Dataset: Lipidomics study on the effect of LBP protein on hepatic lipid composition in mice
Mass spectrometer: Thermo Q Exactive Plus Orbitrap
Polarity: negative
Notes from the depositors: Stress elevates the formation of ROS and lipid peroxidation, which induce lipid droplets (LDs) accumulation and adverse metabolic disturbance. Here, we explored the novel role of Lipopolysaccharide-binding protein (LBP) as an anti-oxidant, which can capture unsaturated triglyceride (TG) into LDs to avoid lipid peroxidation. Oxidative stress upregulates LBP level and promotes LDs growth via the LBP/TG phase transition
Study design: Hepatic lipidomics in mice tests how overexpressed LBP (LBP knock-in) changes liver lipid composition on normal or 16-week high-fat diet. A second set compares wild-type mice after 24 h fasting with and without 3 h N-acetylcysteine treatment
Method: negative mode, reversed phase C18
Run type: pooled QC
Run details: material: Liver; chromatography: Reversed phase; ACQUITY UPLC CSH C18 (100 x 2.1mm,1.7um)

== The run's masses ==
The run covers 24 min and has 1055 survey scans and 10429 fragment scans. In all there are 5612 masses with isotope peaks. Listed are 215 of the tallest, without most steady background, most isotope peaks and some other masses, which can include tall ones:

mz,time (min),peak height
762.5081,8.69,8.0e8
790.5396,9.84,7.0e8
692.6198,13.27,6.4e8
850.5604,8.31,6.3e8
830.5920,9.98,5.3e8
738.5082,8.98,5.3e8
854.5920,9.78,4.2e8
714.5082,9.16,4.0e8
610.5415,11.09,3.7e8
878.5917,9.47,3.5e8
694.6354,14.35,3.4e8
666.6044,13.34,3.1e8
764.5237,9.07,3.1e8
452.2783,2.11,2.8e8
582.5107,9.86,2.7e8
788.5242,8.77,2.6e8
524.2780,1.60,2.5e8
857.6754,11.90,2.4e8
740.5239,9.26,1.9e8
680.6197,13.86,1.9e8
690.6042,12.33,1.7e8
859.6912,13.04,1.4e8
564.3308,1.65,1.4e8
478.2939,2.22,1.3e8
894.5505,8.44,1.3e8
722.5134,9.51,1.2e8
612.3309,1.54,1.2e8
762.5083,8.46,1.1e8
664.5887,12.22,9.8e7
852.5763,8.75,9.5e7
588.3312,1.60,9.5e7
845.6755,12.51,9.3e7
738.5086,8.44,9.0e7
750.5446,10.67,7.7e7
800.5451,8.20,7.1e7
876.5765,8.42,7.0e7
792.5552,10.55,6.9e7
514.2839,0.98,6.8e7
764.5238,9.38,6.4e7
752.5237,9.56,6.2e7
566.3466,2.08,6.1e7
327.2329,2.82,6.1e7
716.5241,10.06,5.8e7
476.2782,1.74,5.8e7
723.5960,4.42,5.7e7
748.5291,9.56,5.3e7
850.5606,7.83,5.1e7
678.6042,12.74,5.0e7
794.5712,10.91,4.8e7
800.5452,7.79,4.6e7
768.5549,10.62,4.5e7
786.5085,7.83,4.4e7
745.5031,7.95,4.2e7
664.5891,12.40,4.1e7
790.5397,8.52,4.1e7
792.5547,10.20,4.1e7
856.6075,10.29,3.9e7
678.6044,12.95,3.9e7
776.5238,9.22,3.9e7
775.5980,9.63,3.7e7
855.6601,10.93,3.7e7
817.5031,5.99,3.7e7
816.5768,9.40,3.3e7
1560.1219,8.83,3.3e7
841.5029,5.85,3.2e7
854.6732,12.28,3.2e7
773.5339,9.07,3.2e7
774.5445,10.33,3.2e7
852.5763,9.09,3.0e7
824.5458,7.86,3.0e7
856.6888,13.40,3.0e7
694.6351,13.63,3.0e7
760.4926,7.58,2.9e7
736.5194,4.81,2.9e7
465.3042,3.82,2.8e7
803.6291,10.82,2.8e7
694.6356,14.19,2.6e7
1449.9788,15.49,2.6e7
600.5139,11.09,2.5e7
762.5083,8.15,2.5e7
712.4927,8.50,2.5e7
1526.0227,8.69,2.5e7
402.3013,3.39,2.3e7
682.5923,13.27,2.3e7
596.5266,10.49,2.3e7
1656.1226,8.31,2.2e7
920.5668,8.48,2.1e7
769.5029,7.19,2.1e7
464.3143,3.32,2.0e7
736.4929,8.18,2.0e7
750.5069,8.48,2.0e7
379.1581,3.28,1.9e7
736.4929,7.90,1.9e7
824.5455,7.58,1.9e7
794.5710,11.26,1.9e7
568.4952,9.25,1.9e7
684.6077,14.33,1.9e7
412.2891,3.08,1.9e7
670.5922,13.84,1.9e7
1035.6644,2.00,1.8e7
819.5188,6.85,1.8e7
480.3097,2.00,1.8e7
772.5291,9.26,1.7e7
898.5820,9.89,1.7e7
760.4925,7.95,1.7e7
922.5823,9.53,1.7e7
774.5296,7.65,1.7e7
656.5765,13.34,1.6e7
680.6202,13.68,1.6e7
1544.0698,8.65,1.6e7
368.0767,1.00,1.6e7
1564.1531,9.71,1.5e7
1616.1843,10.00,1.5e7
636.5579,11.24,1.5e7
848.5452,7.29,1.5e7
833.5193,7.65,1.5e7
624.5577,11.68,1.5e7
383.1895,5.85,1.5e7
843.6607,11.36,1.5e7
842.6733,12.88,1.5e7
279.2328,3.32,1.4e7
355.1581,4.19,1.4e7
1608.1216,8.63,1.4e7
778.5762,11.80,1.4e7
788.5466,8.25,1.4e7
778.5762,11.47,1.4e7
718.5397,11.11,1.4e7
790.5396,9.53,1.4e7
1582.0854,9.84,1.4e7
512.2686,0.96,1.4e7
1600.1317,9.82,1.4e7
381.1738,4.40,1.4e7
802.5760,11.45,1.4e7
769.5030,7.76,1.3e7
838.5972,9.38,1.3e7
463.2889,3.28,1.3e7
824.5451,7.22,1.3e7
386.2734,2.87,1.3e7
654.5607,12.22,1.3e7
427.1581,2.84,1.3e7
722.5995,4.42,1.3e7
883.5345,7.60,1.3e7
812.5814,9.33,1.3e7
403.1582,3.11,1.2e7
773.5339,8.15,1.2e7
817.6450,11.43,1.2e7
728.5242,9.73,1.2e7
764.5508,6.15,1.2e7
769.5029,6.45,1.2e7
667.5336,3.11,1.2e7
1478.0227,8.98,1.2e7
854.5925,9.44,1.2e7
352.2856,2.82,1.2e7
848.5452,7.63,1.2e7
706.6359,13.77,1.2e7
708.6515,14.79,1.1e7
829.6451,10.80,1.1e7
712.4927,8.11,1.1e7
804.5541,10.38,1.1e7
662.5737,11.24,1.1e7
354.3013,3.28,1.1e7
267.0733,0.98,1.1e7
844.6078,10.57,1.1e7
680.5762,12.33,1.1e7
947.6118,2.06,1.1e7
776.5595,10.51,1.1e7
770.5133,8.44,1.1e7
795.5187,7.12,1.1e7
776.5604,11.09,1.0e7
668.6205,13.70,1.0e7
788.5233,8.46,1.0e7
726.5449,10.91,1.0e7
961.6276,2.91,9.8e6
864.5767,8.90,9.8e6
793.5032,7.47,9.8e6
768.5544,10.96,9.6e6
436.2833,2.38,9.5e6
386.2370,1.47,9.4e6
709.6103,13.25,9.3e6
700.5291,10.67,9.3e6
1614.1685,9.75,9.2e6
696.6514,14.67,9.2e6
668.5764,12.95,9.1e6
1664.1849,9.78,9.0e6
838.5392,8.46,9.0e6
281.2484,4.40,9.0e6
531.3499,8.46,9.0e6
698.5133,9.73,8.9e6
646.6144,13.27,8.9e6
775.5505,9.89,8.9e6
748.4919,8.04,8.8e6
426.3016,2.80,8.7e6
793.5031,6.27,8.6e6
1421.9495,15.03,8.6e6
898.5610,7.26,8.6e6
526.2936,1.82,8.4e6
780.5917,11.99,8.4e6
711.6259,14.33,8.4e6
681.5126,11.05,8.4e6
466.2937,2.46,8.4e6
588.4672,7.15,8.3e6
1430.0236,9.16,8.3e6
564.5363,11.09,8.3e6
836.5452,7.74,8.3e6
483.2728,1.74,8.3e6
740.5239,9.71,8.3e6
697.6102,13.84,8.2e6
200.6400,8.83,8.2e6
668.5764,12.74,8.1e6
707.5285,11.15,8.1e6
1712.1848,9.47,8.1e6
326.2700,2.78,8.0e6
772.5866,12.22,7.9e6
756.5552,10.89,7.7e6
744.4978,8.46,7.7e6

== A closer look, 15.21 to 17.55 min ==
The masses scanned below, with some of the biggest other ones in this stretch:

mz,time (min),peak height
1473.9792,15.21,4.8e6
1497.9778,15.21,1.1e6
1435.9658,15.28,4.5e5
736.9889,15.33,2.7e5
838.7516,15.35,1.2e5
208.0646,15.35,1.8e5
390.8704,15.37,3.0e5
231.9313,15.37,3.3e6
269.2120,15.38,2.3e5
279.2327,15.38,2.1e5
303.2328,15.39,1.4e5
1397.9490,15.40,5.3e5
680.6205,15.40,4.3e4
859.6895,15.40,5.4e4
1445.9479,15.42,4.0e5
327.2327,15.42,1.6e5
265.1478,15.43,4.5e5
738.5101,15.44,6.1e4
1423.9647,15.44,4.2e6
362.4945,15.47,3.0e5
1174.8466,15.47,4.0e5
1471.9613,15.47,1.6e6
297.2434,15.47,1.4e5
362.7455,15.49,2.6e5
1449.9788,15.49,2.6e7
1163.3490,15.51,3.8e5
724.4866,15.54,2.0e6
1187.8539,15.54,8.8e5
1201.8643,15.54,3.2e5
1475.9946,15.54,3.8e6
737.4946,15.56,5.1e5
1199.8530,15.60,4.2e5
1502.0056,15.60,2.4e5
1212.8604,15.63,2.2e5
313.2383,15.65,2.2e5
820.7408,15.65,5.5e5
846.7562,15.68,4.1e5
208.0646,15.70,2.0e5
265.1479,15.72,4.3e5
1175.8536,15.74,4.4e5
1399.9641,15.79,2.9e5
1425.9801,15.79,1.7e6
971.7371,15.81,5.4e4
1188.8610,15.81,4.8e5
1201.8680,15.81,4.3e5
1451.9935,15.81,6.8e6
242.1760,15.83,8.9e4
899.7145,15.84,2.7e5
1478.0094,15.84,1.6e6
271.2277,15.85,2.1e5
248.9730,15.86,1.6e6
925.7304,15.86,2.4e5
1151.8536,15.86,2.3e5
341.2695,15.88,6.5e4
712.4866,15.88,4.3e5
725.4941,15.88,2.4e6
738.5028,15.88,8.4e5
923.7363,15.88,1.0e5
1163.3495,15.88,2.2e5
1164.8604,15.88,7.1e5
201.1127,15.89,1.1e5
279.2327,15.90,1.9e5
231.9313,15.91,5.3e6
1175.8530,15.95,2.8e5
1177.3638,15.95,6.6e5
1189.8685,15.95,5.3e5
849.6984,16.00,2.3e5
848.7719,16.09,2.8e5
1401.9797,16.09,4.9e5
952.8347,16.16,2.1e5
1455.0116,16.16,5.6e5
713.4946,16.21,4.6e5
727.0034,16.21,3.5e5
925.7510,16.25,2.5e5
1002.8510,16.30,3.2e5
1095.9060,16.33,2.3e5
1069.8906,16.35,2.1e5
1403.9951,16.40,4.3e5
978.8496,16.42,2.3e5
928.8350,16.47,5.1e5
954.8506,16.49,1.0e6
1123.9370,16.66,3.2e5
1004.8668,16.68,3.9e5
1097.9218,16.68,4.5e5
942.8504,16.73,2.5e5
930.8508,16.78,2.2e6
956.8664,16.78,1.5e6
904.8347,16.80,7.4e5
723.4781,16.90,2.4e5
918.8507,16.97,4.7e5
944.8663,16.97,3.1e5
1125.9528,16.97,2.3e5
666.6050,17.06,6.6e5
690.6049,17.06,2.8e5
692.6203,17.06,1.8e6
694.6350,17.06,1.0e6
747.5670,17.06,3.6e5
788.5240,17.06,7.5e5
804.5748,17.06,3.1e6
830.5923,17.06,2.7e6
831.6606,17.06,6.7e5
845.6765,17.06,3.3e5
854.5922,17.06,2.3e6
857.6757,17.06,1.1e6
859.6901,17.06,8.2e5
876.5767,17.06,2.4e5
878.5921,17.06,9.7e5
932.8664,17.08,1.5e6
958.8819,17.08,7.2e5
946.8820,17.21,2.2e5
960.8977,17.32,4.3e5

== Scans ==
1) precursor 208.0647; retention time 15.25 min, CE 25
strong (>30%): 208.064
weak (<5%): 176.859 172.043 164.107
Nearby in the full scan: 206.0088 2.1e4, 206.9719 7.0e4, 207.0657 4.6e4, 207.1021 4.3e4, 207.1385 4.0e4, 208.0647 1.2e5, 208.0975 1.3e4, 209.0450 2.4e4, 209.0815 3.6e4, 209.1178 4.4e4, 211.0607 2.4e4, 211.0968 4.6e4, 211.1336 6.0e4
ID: Best ion formula, uncertain: C7H14NO4S-. This scan alone may not settle the call.

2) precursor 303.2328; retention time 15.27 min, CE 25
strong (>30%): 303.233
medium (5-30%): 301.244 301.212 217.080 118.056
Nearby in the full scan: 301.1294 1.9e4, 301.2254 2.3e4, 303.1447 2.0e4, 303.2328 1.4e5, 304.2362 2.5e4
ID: Best ion formula, uncertain: C20H31O2-. This scan alone may not settle the call.

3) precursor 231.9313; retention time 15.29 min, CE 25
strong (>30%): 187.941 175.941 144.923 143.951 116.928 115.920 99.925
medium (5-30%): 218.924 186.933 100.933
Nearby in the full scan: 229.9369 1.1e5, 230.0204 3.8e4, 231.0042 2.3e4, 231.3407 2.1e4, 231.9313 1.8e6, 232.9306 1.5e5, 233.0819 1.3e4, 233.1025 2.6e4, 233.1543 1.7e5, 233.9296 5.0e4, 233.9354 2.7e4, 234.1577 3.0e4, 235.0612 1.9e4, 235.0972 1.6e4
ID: Reads as inorganic or metal-containing ion. Estimated probability 0.80.

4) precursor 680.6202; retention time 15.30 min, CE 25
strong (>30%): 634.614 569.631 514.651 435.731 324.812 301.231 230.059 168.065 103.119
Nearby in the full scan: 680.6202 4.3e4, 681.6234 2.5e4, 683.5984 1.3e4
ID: Best ion formula, uncertain: C42H82NO5-. Much of the strong signal is not assigned to this ion.

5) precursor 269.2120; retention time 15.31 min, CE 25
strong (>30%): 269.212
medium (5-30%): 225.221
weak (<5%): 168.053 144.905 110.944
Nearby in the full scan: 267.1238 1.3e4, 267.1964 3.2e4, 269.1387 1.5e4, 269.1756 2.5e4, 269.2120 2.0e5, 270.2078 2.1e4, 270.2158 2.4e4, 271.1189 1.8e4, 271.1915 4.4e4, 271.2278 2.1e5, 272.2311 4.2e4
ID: Best ion formula, uncertain: C16H29O3-.

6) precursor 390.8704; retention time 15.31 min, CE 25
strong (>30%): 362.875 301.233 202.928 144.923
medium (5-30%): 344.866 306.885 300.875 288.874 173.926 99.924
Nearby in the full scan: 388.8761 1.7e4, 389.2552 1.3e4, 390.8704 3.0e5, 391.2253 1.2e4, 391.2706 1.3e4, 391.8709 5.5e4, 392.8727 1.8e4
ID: Reads as inorganic or metal-containing ion. Estimated probability 0.80.

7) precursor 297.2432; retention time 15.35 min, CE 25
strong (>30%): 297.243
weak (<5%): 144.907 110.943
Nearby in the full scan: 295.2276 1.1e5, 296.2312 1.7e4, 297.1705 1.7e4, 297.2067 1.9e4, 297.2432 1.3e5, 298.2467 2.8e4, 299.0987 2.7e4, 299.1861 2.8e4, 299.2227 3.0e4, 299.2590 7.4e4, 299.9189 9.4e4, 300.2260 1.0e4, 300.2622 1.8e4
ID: Best ion formula, uncertain: C18H33O3-. This scan alone may not settle the call.

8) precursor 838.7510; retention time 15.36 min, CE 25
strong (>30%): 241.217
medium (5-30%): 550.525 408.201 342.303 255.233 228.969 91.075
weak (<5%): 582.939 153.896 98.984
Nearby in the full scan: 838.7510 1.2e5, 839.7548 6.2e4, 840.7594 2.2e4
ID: Likely formula C50H99NO5 ([M+HCOO]-, ion C51H100NO7-). Estimated probability 0.95. Likely class: Fatty Acyls.
Annotated peaks:
  241.217 C15H29O2-
  255.233 C16H31O2-
Candidates for C50H99NO5 [M+HCOO]-, with the chance of each:
  19% CCCCCCCCCCCCCCCC(O)C(CO)NC(=O)CC(CCCCCCCCCCCCCC)OC(=O)CCCCCCCCCCCCCC
  6% CCCCCCCCCCCCCCCC(CC(=O)NC(CO)C(O)CCCCCCCCCCCCCC)OC(=O)CCCCCCCCCCCCCC
  6% CCCCCCCCCCCCCCCCC(O)C(CO)NC(=O)CC(CCCCCCCCCCCCC)OC(=O)CCCCCCCCCCCCCC
  69% none of these

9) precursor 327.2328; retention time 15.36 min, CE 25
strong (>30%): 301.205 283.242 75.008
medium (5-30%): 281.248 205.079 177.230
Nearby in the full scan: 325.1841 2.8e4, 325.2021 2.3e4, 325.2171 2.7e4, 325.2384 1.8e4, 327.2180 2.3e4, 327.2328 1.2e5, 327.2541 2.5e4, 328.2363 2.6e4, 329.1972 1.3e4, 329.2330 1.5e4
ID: Best ion formula, uncertain: C22H31O2-. This scan alone may not settle the call.

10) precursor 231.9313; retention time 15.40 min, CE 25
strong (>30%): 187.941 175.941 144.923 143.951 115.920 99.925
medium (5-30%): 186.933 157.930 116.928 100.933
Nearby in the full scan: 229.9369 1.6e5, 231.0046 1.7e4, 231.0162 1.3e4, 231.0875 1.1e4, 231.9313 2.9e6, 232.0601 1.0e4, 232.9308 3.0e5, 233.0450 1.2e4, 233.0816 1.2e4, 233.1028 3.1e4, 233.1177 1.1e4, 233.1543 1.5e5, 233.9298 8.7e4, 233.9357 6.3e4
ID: Reads as inorganic or metal-containing ion. Estimated probability 0.80.

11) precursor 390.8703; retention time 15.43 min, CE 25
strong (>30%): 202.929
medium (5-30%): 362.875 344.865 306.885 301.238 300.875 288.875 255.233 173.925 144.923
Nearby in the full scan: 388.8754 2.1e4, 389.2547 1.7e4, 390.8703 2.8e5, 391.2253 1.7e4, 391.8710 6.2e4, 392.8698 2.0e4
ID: Reads as inorganic or metal-containing ion. Estimated probability 0.80.

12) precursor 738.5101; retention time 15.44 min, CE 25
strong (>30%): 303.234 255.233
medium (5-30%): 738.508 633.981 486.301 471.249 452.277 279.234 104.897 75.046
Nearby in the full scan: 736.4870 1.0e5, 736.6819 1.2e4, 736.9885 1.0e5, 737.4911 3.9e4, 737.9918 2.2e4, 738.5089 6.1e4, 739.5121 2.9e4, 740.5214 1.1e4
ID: Likely formula C41H74NO8P ([M-H]-, ion C41H73NO8P-). Estimated probability 0.94. Likely class: Glycerophospholipids.
Annotated peaks:
  75.046 C3H7O2-
  255.233 C16H31O2-
  303.234 C20H31O2-
  452.277 C21H43NO7P-
  738.508 C41H73NO8P- (precursor)

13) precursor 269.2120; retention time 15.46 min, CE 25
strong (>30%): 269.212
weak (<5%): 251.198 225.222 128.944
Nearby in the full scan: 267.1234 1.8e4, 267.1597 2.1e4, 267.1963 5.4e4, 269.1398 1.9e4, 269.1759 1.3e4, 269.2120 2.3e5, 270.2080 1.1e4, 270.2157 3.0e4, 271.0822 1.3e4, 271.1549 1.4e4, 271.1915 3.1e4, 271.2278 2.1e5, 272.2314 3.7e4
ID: Best ion formula, uncertain: C16H29O3-. Estimated probability 0.88.
Annotated peaks:
  225.222 C15H29O-
  269.212 C16H29O3- (precursor)

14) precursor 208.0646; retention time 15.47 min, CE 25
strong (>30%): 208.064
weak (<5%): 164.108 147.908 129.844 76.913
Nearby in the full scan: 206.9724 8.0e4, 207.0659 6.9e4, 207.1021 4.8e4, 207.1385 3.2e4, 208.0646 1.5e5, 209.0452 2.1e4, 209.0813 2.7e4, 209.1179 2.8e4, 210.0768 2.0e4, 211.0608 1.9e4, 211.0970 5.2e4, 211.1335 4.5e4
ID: Best ion formula, uncertain: C7H14NO4S-. This scan alone may not settle the call.

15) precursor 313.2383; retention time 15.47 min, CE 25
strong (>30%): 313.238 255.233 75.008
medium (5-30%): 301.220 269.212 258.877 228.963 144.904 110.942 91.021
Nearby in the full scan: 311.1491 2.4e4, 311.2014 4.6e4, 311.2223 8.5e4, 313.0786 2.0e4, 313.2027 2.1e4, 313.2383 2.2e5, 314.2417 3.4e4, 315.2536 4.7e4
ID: Likely formula C18H34O4 ([M-H]-, ion C18H33O4-).

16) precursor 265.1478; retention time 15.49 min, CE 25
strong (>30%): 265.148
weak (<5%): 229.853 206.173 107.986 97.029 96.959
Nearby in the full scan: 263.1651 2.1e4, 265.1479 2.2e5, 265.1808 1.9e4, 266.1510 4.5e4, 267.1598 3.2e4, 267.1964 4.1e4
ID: Best ion formula, uncertain: C12H25O4S-. This scan alone may not settle the call.

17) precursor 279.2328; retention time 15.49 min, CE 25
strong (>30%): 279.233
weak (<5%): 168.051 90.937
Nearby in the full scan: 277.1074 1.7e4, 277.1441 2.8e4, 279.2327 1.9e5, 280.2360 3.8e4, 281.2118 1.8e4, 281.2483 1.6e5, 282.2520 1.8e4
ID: Best ion formula, uncertain: C18H31O2-. Another ion of the same compound would help confirm this.

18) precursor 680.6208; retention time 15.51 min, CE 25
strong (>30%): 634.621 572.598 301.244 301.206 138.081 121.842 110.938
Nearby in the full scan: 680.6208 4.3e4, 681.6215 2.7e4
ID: Best ion formula, uncertain: C42H82NO5-. Much of the strong signal is not assigned to this ion.

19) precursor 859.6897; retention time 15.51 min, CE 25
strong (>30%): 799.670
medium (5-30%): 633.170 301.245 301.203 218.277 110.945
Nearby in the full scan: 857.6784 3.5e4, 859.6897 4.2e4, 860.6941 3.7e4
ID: Likely the lipid SM 42:1;O2 (C47H95N2O6P, [M+HCOO]-). Estimated probability 0.84.
Annotated peaks:
  799.670 C46H92N2O6P-

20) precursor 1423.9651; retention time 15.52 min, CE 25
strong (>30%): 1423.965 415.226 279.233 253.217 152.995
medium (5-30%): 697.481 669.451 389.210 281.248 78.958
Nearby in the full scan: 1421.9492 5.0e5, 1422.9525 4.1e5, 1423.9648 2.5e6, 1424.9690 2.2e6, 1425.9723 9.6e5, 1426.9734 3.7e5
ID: Likely formula C79H142O17P2 ([M-H]-, ion C79H141O17P2-). Estimated probability 0.82. Likely class: Glycerophospholipids.
Annotated peaks:
  152.995 C3H6O5P-
  253.217 C16H29O2-
  279.233 C18H31O2-
  281.248 C18H33O2-
  389.210 C19H34O6P-
  415.226 C21H36O6P-
  1423.965 C79H141O17P2- (precursor)

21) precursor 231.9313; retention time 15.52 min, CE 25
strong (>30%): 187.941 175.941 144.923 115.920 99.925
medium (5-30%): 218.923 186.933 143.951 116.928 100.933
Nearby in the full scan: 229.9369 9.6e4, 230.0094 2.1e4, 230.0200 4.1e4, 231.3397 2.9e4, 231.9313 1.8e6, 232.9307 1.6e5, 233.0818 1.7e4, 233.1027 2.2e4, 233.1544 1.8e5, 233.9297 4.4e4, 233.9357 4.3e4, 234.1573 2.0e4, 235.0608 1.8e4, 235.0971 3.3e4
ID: Reads as inorganic or metal-containing ion. Estimated probability 0.80.

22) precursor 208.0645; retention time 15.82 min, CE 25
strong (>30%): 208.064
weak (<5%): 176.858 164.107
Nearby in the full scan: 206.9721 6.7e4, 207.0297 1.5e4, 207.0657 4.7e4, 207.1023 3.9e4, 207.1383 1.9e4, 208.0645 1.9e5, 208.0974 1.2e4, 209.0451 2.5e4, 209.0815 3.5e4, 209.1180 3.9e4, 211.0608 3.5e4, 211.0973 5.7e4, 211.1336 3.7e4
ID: Best ion formula, uncertain: C7H14NO4S-. This scan alone may not settle the call.

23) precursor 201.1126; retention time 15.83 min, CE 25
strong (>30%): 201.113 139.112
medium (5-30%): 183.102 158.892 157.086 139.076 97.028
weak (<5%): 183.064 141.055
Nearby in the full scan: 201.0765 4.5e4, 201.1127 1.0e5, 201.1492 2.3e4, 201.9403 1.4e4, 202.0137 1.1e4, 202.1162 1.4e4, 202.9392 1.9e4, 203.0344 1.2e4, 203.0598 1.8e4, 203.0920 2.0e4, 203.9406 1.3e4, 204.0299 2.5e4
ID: Tentatively Sebacic acid, O=C(O)CCCCCCCCC(=O)O or a related isomer (C10H18O4, [M-H]-). Estimated probability 0.68.
Annotated peaks:
  139.076 C8H11O2-
  139.112 C9H15O-
  141.055 C7H9O3-
  157.086 C8H13O3-
  183.102 C10H15O3-
  201.113 C10H17O4- (precursor)
Candidates for C10H18O4 [M-H]-, with the chance of each:
  34% Sebacic acid, O=C(O)CCCCCCCCC(=O)O
  66% none of these

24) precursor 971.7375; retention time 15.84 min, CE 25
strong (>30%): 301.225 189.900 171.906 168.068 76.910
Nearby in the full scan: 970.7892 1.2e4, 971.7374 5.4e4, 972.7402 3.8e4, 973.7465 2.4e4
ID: Best ion formula, uncertain: C62H99O8-. Another ion of the same compound would help confirm this. Much of the strong signal is not assigned to this ion.

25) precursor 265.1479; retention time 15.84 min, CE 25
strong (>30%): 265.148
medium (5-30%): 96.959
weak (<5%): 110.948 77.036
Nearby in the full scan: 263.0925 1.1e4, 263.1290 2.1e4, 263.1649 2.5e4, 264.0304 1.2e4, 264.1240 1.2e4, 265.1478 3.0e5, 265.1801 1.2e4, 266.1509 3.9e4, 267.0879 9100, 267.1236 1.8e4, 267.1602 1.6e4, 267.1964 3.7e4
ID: Best ion formula, uncertain: C12H25O4S-. Estimated probability 0.51.
Annotated peaks:
  96.959 HO4S-
  265.148 C12H25O4S- (precursor)

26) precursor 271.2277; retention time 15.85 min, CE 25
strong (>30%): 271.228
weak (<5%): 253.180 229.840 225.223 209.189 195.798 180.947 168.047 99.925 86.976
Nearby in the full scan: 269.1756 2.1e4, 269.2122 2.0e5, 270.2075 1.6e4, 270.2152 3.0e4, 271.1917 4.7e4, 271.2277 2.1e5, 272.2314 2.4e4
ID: Composition C16H31O3-; not identified further. This scan alone may not settle the call.

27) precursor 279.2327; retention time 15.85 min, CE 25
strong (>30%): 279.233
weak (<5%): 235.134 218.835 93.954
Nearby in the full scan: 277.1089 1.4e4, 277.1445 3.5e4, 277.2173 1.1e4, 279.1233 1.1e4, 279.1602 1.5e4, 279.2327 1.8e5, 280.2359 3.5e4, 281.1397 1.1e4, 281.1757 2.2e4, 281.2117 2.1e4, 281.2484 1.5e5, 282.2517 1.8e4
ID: Best ion formula, uncertain: C18H31O2-. Possibly formed in the source.

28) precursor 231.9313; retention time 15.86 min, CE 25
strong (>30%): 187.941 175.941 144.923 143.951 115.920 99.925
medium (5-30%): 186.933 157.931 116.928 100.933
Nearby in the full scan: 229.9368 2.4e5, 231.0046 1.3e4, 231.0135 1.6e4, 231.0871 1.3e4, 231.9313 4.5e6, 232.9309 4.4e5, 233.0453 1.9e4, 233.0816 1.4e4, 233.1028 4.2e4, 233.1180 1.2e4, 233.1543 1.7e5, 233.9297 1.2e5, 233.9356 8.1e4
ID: Reads as inorganic or metal-containing ion. Estimated probability 0.80.

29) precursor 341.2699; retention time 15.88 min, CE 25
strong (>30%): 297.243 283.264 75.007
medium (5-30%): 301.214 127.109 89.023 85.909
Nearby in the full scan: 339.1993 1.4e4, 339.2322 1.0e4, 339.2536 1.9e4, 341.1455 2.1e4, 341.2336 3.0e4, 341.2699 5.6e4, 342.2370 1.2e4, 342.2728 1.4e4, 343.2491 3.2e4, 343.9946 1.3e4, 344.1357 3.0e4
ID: Best ion formula, uncertain: C20H37O4-. Another ion of the same compound would help confirm this.

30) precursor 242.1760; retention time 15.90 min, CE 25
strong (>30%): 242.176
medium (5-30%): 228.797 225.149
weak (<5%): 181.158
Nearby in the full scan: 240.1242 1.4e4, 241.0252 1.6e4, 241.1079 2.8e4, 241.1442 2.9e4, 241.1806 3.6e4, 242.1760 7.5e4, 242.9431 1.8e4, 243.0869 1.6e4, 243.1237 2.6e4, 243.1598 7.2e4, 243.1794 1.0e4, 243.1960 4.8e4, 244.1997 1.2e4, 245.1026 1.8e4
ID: Best ion formula, uncertain: C13H24NO3-. Estimated probability 0.81.
Annotated peaks:
  225.149 C13H21O3-
  242.176 C13H24NO3- (precursor)

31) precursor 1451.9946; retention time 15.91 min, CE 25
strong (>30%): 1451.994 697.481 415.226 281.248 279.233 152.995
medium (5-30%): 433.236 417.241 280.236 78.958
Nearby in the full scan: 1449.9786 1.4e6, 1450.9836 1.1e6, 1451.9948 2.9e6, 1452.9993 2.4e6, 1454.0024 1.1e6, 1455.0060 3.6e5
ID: Best ion formula, uncertain: C81H145O17P2-. Estimated probability 0.66.
Annotated peaks:
  152.995 C3H6O5P-
  279.233 C18H31O2-
  281.248 C18H33O2-
  415.226 C21H36O6P-
  417.241 C21H38O6P-
  433.236 C21H38O7P-
  1451.994 C81H145O17P2- (precursor)

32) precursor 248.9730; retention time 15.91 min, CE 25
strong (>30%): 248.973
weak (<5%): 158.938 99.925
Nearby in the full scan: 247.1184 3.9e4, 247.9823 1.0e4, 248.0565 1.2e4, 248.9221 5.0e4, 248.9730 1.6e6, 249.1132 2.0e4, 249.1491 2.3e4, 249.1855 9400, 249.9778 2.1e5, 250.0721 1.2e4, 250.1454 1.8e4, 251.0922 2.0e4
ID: Reads as inorganic or metal-containing ion. This scan alone may not settle the call. Estimated probability 0.78.

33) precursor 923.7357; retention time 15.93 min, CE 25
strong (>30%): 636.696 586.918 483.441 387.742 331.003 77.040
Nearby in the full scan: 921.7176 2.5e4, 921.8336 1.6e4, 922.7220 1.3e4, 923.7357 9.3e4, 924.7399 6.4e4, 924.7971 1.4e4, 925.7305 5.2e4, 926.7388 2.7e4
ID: Composition C58H99O8-; not identified further.

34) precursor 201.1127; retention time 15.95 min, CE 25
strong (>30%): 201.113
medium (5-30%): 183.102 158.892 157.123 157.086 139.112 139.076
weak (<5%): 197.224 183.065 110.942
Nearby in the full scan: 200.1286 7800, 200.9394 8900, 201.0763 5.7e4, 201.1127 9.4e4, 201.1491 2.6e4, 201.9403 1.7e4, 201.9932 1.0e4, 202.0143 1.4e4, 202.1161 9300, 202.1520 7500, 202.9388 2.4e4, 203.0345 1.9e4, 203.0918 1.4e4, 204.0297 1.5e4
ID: Tentatively Sebacic acid, O=C(O)CCCCCCCCC(=O)O or a related isomer (C10H18O4, [M-H]-). Estimated probability 0.67.
Annotated peaks:
  139.076 C8H11O2-
  139.112 C9H15O-
  157.086 C8H13O3-
  157.123 C9H17O2-
  183.102 C10H15O3-
  201.113 C10H17O4- (precursor)
Candidates for C10H18O4 [M-H]-, with the chance of each:
  33% Sebacic acid, O=C(O)CCCCCCCCC(=O)O
  67% none of these

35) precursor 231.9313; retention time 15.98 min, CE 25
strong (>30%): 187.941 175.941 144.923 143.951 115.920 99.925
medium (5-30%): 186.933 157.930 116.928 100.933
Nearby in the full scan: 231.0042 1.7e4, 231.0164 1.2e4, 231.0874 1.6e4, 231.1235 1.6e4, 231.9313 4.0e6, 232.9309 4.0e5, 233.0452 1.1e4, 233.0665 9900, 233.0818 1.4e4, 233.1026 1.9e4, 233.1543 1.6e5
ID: Reads as inorganic or metal-containing ion. Estimated probability 0.80.

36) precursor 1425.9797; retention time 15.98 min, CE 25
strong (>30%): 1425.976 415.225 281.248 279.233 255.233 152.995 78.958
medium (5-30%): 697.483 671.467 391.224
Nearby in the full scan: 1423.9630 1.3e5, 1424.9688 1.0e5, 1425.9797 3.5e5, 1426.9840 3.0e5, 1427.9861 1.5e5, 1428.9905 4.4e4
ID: Best ion formula, uncertain: C79H143O17P2-. Estimated probability 0.69. Likely class: Glycerophospholipids.
Annotated peaks:
  152.995 C3H6O5P-
  255.233 C16H31O2-
  279.233 C18H31O2-
  281.248 C18H33O2-
  415.225 C21H36O6P-
  1425.976 C79H143O17P2- (precursor)

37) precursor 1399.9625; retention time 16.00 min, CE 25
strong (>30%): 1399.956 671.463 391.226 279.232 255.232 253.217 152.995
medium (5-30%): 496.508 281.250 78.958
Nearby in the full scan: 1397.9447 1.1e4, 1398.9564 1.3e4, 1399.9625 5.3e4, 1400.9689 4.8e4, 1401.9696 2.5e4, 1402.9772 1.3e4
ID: Tentatively the lipid CL 68:4 (C77H142O17P2, [M-H]-). Estimated probability 0.56.
Annotated peaks:
  78.958 O3P-
  152.995 C3H6O5P-
  253.217 C16H29O2-
  255.232 C16H31O2-
  391.226 C19H36O6P-
  1399.956 C77H141O17P2- (precursor)

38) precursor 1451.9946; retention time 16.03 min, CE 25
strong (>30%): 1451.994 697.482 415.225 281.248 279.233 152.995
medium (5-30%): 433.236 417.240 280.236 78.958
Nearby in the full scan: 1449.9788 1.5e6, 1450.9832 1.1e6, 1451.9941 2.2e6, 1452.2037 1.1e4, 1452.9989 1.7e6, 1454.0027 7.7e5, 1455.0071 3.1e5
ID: Best ion formula, uncertain: C81H145O17P2-. Estimated probability 0.66.
Annotated peaks:
  152.995 C3H6O5P-
  279.233 C18H31O2-
  281.248 C18H33O2-
  415.225 C21H36O6P-
  417.240 C21H38O6P-
  433.236 C21H38O7P-
  1451.994 C81H145O17P2- (precursor)

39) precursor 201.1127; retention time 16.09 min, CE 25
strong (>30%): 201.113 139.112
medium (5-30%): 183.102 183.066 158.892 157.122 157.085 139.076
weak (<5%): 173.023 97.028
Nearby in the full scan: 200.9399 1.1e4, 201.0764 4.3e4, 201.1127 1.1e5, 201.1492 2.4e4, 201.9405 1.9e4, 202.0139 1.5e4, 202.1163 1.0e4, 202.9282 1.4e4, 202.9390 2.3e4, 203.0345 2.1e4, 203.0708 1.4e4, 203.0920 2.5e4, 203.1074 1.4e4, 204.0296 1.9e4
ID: Best ion formula, uncertain: C10H17O4-. This scan alone may not settle the call.

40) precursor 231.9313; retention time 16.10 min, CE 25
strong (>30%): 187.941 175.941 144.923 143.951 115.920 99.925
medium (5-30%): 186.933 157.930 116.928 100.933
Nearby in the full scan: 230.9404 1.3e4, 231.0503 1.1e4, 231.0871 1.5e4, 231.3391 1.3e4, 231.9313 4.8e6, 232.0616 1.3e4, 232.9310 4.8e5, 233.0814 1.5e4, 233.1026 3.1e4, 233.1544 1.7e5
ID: Reads as inorganic or metal-containing ion. Estimated probability 0.80.

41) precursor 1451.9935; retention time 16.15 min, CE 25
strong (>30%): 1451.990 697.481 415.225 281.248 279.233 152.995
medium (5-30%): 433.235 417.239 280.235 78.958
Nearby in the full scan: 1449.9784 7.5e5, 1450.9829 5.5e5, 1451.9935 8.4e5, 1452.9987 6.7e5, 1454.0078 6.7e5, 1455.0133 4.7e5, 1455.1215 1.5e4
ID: Best ion formula, uncertain: C81H145O17P2-. Estimated probability 0.66.
Annotated peaks:
  152.995 C3H6O5P-
  279.233 C18H31O2-
  281.248 C18H33O2-
  415.225 C21H36O6P-
  433.235 C21H38O7P-
  1451.990 C81H145O17P2- (precursor)

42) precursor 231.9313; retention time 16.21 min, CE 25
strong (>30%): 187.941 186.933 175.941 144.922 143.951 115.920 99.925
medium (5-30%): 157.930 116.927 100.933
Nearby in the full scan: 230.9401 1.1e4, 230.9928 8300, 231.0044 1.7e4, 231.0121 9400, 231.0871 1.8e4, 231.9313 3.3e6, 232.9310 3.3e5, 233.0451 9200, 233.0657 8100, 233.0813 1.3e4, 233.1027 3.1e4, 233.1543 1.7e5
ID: Reads as inorganic or metal-containing ion. Estimated probability 0.80.

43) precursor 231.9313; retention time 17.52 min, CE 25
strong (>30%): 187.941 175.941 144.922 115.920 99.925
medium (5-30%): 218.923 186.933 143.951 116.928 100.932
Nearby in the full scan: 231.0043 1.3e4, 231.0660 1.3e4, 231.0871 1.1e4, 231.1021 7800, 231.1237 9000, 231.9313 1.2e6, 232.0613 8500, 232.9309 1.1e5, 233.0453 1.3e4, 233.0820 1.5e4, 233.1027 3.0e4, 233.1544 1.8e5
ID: Reads as inorganic or metal-containing ion. Estimated probability 0.80.

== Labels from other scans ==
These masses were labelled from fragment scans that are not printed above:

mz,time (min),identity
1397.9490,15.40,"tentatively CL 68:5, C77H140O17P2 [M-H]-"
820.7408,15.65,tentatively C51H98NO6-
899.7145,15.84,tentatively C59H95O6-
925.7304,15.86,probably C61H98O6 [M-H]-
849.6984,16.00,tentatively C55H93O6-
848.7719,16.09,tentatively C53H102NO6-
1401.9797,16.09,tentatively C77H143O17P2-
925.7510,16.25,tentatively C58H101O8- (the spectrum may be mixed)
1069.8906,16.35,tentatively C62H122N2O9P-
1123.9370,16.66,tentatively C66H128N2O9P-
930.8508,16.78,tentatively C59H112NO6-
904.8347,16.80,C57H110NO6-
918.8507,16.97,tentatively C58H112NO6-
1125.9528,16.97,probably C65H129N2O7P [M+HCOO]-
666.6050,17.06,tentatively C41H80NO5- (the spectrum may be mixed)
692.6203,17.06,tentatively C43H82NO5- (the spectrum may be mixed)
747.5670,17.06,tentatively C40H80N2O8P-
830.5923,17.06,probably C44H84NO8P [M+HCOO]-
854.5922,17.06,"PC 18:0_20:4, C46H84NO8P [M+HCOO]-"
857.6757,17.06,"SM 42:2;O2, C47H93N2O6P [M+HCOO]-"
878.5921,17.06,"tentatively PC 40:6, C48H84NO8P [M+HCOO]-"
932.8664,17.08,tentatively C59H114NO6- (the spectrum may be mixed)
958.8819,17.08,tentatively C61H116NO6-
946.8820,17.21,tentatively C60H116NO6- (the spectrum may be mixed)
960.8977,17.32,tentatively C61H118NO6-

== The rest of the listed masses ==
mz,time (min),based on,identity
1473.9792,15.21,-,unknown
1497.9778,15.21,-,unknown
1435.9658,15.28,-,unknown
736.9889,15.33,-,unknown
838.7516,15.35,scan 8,probably C50H99NO5 [M+HCOO]-
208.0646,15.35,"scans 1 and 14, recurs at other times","tentatively C7H14NO4S- (perhaps background, or a peak's tail)"
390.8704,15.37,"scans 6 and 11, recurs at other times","probably an inorganic or metal-containing ion (perhaps background, or a peak's tail)"
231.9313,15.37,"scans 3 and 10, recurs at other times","probably an inorganic or metal-containing ion (perhaps background, or a peak's tail)"
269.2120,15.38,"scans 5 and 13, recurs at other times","tentatively C16H29O3- (perhaps background, or a peak's tail)"
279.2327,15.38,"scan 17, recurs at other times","tentatively C18H31O2- (perhaps background, or a peak's tail)"
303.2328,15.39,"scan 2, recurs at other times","tentatively C20H31O2- (perhaps background, or a peak's tail)"
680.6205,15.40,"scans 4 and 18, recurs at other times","tentatively C42H82NO5- (the spectrum may be mixed) (perhaps background, or a peak's tail)"
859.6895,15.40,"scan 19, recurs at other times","likely SM 42:1;O2, C47H95N2O6P [M+HCOO]- (perhaps background, or a peak's tail)"
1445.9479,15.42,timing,probably [M+Na-2H]- of the molecule that gives 1423.9647 (C79H142O17P2)
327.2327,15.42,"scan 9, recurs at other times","tentatively C22H31O2- (perhaps background, or a peak's tail)"
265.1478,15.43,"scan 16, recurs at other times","tentatively C12H25O4S- (perhaps background, or a peak's tail)"
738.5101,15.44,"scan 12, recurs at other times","probably C41H74NO8P [M-H]- (perhaps background, or a peak's tail)"
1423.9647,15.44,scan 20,probably C79H142O17P2 [M-H]-
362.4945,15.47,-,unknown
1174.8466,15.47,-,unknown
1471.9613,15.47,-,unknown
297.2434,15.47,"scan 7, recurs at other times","tentatively C18H33O3- (perhaps background, or a peak's tail)"
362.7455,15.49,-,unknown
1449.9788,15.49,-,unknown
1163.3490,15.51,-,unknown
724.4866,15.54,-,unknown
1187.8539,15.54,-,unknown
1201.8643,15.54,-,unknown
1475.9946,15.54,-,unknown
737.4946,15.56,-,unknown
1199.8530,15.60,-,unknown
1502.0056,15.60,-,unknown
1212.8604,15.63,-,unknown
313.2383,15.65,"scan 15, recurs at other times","probably C18H34O4 [M-H]- (perhaps background, or a peak's tail)"
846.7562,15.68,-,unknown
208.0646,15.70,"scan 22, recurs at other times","tentatively C7H14NO4S- (perhaps background, or a peak's tail)"
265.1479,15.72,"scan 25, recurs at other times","tentatively C12H25O4S- (perhaps background, or a peak's tail)"
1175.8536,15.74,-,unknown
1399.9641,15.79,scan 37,"tentatively CL 68:4, C77H142O17P2 [M-H]-"
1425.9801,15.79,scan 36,tentatively C79H143O17P2-
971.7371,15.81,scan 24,tentatively C62H99O8- (the spectrum may be mixed)
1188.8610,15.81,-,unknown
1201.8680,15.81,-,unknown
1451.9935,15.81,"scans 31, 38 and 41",tentatively C81H145O17P2-
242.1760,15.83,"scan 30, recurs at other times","tentatively C13H24NO3- (perhaps background, or a peak's tail)"
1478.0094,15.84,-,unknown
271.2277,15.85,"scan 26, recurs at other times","probably C16H31O3- (perhaps background, or a peak's tail)"
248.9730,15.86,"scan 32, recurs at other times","probably an inorganic or metal-containing ion (perhaps background, or a peak's tail)"
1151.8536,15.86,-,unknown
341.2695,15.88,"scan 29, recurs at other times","tentatively C20H37O4- (perhaps background, or a peak's tail)"
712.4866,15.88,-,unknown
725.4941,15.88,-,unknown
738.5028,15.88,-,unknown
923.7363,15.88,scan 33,probably C58H99O8-
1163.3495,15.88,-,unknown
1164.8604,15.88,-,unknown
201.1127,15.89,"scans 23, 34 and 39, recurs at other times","tentatively Sebacic acid or an isomer, C10H18O4 [M-H]- (perhaps background, or a peak's tail)"
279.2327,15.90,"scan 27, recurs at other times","tentatively C18H31O2- (perhaps background, or a peak's tail)"
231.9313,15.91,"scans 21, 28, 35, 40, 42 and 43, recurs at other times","probably an inorganic or metal-containing ion (perhaps background, or a peak's tail)"
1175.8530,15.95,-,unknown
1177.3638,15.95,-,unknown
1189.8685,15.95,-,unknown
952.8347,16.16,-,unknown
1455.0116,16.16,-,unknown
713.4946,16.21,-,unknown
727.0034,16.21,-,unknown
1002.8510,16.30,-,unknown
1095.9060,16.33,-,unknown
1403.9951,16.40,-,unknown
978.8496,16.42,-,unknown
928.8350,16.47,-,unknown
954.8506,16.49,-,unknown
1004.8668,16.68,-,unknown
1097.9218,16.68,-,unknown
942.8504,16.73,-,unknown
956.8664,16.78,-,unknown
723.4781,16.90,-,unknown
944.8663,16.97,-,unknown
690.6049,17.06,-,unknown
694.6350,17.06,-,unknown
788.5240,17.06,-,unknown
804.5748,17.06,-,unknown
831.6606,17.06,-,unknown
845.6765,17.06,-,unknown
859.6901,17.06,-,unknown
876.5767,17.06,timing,probably [M-H+HCOONa]- of the molecule that gives 854.5922 (PC 18:0_20:4)

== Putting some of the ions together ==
- At 15.44 min, 2 masses probably come from one molecule, C79H142O17P2: 1423.9647 [M-H]- and 1445.9479 [M+Na-2H]-.
- At 17.06 min, 2 masses probably come from one molecule, PC 18:0_20:4 (C46H84NO8P): 854.5922 [M+HCOO]- and 876.5767 [M-H+HCOONa]-.